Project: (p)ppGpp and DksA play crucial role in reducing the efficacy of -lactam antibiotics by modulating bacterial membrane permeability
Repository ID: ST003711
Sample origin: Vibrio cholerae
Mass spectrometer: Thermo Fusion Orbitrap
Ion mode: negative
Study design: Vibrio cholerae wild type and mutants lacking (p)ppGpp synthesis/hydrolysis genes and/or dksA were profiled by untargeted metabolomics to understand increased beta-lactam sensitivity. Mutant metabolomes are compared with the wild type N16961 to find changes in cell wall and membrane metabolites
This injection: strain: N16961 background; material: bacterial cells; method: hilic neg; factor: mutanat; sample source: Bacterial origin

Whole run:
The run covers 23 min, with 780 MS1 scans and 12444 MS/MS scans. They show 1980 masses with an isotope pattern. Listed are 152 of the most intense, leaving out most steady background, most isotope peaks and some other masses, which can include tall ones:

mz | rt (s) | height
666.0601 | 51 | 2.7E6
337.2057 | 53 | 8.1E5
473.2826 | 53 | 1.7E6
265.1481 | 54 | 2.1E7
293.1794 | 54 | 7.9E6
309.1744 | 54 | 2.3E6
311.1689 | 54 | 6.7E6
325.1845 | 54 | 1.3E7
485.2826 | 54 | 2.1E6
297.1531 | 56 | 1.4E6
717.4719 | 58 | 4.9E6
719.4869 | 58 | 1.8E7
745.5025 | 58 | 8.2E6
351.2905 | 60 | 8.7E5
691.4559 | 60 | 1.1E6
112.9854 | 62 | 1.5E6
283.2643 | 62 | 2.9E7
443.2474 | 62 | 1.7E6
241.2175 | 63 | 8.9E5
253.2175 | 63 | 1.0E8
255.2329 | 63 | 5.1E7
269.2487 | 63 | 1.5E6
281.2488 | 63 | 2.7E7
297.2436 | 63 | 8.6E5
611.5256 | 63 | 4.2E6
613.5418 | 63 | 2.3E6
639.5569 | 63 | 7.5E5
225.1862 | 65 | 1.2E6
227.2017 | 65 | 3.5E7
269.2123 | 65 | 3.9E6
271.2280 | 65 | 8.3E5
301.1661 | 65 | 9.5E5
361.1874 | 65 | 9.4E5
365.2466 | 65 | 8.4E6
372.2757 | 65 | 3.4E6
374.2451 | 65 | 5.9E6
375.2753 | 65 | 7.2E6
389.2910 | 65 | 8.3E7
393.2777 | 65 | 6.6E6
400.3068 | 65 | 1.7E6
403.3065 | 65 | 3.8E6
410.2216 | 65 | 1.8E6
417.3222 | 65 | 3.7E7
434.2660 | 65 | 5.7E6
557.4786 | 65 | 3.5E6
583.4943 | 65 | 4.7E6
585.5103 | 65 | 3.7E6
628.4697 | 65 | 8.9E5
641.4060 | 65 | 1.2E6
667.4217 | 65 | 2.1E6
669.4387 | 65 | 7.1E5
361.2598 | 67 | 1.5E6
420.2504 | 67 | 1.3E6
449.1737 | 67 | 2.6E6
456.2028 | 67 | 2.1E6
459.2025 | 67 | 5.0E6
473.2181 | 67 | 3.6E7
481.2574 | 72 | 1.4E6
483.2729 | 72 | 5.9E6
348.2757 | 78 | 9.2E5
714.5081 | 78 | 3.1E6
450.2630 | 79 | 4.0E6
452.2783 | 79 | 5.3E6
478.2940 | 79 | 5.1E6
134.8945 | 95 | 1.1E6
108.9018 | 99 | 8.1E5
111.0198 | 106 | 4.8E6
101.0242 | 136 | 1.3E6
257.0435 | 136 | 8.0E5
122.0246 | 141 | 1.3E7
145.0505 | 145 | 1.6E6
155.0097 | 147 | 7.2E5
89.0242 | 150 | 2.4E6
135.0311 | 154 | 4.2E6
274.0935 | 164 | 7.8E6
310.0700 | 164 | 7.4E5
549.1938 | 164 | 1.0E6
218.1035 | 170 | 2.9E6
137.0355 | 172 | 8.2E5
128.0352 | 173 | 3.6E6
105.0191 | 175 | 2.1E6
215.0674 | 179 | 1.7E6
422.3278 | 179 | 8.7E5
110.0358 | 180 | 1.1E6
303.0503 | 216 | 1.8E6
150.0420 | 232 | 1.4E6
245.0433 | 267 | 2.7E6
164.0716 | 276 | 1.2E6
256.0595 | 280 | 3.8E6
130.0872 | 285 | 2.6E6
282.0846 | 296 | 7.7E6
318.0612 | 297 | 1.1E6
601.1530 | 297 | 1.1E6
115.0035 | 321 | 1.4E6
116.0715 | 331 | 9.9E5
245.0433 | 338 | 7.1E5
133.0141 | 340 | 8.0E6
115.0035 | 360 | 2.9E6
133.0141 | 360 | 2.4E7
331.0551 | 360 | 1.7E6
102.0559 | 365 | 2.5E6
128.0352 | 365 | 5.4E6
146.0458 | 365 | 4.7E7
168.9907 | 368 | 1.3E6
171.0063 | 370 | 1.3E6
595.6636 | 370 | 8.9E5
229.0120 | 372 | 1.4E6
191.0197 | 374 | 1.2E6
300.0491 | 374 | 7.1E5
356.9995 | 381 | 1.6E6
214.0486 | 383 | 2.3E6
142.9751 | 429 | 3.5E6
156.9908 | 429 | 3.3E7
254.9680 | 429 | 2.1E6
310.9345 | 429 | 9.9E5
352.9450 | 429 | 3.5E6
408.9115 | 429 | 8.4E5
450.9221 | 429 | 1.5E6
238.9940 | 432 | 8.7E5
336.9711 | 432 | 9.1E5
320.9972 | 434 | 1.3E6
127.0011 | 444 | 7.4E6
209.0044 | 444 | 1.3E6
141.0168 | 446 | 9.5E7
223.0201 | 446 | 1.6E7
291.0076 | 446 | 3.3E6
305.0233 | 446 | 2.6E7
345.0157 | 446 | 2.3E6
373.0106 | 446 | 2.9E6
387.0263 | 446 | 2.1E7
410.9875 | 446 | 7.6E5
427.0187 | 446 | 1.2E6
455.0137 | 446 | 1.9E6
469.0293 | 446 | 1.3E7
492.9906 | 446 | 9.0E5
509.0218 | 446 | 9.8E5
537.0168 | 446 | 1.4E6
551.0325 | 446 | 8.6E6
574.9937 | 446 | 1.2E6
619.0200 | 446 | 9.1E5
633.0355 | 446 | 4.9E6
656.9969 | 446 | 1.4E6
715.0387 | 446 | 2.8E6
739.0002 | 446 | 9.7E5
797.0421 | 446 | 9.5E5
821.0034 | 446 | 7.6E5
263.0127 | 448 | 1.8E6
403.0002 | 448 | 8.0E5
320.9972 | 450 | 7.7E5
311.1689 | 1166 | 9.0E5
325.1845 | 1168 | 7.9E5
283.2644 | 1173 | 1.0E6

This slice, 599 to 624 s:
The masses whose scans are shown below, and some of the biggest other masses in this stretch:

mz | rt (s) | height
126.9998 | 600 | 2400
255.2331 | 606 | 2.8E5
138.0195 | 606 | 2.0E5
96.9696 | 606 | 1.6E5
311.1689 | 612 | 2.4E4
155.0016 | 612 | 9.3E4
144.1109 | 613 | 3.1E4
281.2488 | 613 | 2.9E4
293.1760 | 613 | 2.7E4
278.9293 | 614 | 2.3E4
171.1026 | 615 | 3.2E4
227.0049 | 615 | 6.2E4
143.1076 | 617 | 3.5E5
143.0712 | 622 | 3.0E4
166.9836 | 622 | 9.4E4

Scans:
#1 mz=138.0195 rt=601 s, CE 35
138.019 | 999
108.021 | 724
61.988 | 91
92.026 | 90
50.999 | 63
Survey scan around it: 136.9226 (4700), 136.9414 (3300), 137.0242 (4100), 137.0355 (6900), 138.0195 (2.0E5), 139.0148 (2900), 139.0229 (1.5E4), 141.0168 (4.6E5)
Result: Composition C6H4NO3-; not identified further.

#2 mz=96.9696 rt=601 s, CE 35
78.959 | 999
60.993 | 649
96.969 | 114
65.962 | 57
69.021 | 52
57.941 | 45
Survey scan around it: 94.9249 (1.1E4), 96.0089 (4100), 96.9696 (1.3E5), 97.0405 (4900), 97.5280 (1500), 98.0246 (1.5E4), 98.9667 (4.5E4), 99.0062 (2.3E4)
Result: Precursor loses H2O to 78.959, HCl to 60.993. No confident formula. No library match.

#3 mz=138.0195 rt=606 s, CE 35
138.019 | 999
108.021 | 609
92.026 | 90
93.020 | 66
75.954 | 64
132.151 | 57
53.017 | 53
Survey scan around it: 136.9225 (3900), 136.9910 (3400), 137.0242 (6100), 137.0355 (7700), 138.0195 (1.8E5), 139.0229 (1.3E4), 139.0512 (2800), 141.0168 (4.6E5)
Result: Tentatively 4-Nitrophenol, O=[N+]([O-])c1ccc(O)cc1 (C6H5NO3, [M-H]-).

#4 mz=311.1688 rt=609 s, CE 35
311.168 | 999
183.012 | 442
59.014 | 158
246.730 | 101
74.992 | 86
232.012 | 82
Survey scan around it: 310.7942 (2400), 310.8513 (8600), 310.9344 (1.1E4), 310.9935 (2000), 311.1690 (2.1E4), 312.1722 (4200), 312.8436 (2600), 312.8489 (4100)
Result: Likely formula C17H28O3S ([M-H]-, ion C17H27O3S-). The spectrum may be mixed.
Possible structures for C17H28O3S [M-H]- (probability): 4-undecan-3-ylbenzenesulfonic acid, CCCCCCCCC(CC)c1ccc(S(=O)(=O)O)cc1: 0.08 | 4-undecylbenzenesulfonic acid, CCCCCCCCCCCc1ccc(S(=O)(=O)O)cc1: 0.05 | C11-LAS, CCCCCCC(CCCC)c1ccc(S(=O)(=O)O)cc1: 0.04 | none of these: 0.83
Annotated peaks: 311.168: precursor | 183.012: C8H7O3S- (loss of C9H20) | 59.014: C2H3O2-

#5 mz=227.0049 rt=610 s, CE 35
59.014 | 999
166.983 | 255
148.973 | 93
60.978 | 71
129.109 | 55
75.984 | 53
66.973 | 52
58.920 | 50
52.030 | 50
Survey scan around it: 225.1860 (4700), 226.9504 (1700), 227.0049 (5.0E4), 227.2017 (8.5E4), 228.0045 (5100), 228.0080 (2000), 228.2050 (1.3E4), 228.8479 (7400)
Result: Formula candidates: C6H11O5S2-, score 0.65. Top candidate: [M-H]- of C6H12O5S2. Assuming C6H11O5S2-: fragment formulas: 166.983 C4H7O3S2-, 148.973 C4H5O2S2-, 59.014 C2H3O2-. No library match. The spectrum may be mixed.

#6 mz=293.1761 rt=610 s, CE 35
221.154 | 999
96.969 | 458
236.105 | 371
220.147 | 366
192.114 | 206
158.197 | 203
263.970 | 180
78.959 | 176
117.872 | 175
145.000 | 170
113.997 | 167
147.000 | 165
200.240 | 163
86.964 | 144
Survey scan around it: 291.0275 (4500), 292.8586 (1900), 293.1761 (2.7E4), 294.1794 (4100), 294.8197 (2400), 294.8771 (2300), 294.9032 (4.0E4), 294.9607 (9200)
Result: Composition C17H25O4-; not identified further. This scan alone may not settle the call.

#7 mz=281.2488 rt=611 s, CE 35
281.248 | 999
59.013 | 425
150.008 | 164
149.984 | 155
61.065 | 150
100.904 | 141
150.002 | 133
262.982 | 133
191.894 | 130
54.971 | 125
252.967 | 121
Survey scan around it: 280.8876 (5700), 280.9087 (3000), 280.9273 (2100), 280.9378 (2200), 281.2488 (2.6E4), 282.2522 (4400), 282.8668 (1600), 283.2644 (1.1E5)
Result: Best ion formula, uncertain: C18H33O2-.

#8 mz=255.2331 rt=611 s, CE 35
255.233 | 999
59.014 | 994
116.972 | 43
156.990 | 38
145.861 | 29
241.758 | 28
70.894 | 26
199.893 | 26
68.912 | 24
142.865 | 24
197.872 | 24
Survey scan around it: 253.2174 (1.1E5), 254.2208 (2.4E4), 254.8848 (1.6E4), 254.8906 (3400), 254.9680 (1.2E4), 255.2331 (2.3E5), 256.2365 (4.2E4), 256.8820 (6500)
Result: Likely formula C16H32O2 ([M-H]-, ion C16H31O2-). This scan alone may not settle the call.
Possible structures for C16H32O2 [M-H]- (probability): Tetradecyl acetate, CCCCCCCCCCCCCCOC(C)=O: 0.14 | tetradecan-2-yl acetate, CCCCCCCCCCCCC(C)OC(C)=O: 0.03 | none of these: 0.83
Annotated peaks: 255.233: precursor | 59.014: C2H3O2- (loss of C14H28)

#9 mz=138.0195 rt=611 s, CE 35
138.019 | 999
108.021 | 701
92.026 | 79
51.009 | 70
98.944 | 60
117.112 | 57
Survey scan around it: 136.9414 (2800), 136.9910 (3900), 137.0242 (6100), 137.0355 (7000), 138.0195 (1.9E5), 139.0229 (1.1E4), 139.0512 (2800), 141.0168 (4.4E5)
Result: Likely formula C6H5NO3 ([M-H]-, ion C6H4NO3-).

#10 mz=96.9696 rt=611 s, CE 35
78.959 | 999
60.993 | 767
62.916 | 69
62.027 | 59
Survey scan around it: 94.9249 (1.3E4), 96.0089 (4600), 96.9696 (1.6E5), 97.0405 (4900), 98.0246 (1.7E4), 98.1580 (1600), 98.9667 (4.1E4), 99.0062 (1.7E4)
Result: Best ion formula, uncertain: CH2ClO3-. This scan alone may not settle the call.
Annotated peaks: 78.959: CClO2- (loss of H2O) | 60.993: CHO3- (loss of HCl)

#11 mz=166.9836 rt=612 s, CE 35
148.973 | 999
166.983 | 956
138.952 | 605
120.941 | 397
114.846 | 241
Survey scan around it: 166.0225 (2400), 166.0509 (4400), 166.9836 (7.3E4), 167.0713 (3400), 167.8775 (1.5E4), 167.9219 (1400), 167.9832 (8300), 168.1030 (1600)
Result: Likely inorganic or metal-containing ion.

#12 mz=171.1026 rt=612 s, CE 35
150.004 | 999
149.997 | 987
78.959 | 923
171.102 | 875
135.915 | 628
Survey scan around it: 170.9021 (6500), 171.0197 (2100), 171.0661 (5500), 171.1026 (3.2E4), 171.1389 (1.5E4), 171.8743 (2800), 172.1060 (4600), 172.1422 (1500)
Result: Best ion formula, uncertain: C9H15O3-. Some main peaks are unassigned, so the spectrum may be mixed.

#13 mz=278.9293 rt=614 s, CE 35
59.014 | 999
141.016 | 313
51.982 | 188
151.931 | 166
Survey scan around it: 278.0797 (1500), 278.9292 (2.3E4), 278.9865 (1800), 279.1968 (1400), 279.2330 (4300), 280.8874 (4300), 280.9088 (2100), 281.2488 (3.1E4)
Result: Reads as salt cluster ion (C4H6O8ClNaK-).

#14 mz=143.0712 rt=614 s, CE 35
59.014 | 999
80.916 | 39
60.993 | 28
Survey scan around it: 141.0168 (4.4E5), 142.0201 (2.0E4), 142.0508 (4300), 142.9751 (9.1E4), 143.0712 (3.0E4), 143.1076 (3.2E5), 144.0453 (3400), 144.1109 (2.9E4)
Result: Likely formula C7H12O3 ([M-H]-, ion C7H11O3-). The spectrum may be mixed.
Annotated peaks: 59.014: C2H3O2- (loss of C5H8O)

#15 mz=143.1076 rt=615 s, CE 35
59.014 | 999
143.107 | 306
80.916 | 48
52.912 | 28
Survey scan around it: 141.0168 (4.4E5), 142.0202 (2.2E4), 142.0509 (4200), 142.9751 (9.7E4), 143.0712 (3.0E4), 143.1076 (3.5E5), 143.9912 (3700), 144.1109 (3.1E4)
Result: Likely formula C8H16O2 ([M-H]-, ion C8H15O2-).
Possible structures for C8H16O2 [M-H]- (probability): Hexyl acetate, CCCCCCOC(C)=O: 0.25 | none of these: 0.75
Annotated peaks: 143.107: precursor | 59.014: C2H3O2- (loss of C6H12)

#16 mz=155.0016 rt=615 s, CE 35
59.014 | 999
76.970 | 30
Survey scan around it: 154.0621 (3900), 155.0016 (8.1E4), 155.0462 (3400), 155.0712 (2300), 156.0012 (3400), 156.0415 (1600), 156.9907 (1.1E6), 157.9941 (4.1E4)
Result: Best ion formula, uncertain: C3H7O5S-. This spectrum alone may not be enough to confirm it.
Possible structures for C3H8O5S [M-H]- (probability): LLQ, O=S(=O)(O)CC(O)CO: 0.45 | 2,2-dihydroxypropane-1-sulfonic acid, CC(O)(O)CS(=O)(=O)O: 0.03 | none of these: 0.52
Annotated peaks: 59.014: C2H3O2- (loss of CH4O3S)

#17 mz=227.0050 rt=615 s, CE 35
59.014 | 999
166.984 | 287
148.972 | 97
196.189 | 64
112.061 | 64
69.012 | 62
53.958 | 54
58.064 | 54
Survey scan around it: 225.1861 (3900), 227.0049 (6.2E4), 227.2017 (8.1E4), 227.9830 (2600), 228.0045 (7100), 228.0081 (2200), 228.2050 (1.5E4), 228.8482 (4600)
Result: No confident formula. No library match. The spectrum may be mixed.

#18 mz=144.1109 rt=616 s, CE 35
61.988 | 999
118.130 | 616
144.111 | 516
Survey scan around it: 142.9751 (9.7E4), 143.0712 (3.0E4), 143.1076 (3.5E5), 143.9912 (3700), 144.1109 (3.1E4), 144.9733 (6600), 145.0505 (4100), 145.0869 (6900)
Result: Best ion formula, uncertain: C8H15O2-. The selected precursor is its M+1 isotope peak.

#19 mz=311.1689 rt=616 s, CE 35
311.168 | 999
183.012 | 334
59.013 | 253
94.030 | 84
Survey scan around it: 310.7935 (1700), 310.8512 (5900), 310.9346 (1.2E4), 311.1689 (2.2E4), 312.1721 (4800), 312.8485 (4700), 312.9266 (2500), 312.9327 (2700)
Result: Best ion formula, uncertain: C17H27O3S-.
Possible structures for C17H28O3S [M-H]- (probability): 4-undecylbenzenesulfonic acid, CCCCCCCCCCCc1ccc(S(=O)(=O)O)cc1: 0.09 | C11-LAS, CCCCCCC(CCCC)c1ccc(S(=O)(=O)O)cc1: 0.04 | none of these: 0.87
Annotated peaks: 311.168: precursor | 183.012: C8H7O3S- (loss of C9H20) | 59.013: C2H3O2-

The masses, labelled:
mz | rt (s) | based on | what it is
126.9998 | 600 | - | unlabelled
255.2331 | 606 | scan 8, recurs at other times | probably C16H32O2 [M-H]- (perhaps background, or a peak's tail)
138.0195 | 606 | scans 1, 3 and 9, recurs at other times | tentatively 4-Nitrophenol, C6H5NO3 [M-H]-, usually a lab contaminant (perhaps background, or a peak's tail)
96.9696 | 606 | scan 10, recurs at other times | tentatively CH2ClO3- (perhaps background, or a peak's tail)
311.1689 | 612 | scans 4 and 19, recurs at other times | probably C17H28O3S [M-H]- (the spectrum may be mixed) (perhaps background, or a peak's tail)
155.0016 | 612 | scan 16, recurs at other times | tentatively C3H7O5S- (perhaps background, or a peak's tail)
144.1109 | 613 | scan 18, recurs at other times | perhaps an isotope peak of C8H15O2- (perhaps background, or a peak's tail)
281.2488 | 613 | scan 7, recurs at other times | tentatively C18H33O2- (perhaps background, or a peak's tail)
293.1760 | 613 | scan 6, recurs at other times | probably C17H25O4- (perhaps background, or a peak's tail)
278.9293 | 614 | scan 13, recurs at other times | probably a salt cluster ion (perhaps background, or a peak's tail)
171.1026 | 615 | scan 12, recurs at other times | tentatively C9H15O3- (the spectrum may be mixed) (perhaps background, or a peak's tail)
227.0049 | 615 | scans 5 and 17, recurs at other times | unlabelled (perhaps background, or a peak's tail)
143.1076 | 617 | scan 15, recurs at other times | probably C8H16O2 [M-H]- (perhaps background, or a peak's tail)
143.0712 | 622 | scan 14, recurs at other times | probably C7H12O3 [M-H]- (the spectrum may be mixed) (perhaps background, or a peak's tail)
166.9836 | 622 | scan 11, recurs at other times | probably an inorganic or metal-containing ion (perhaps background, or a peak's tail)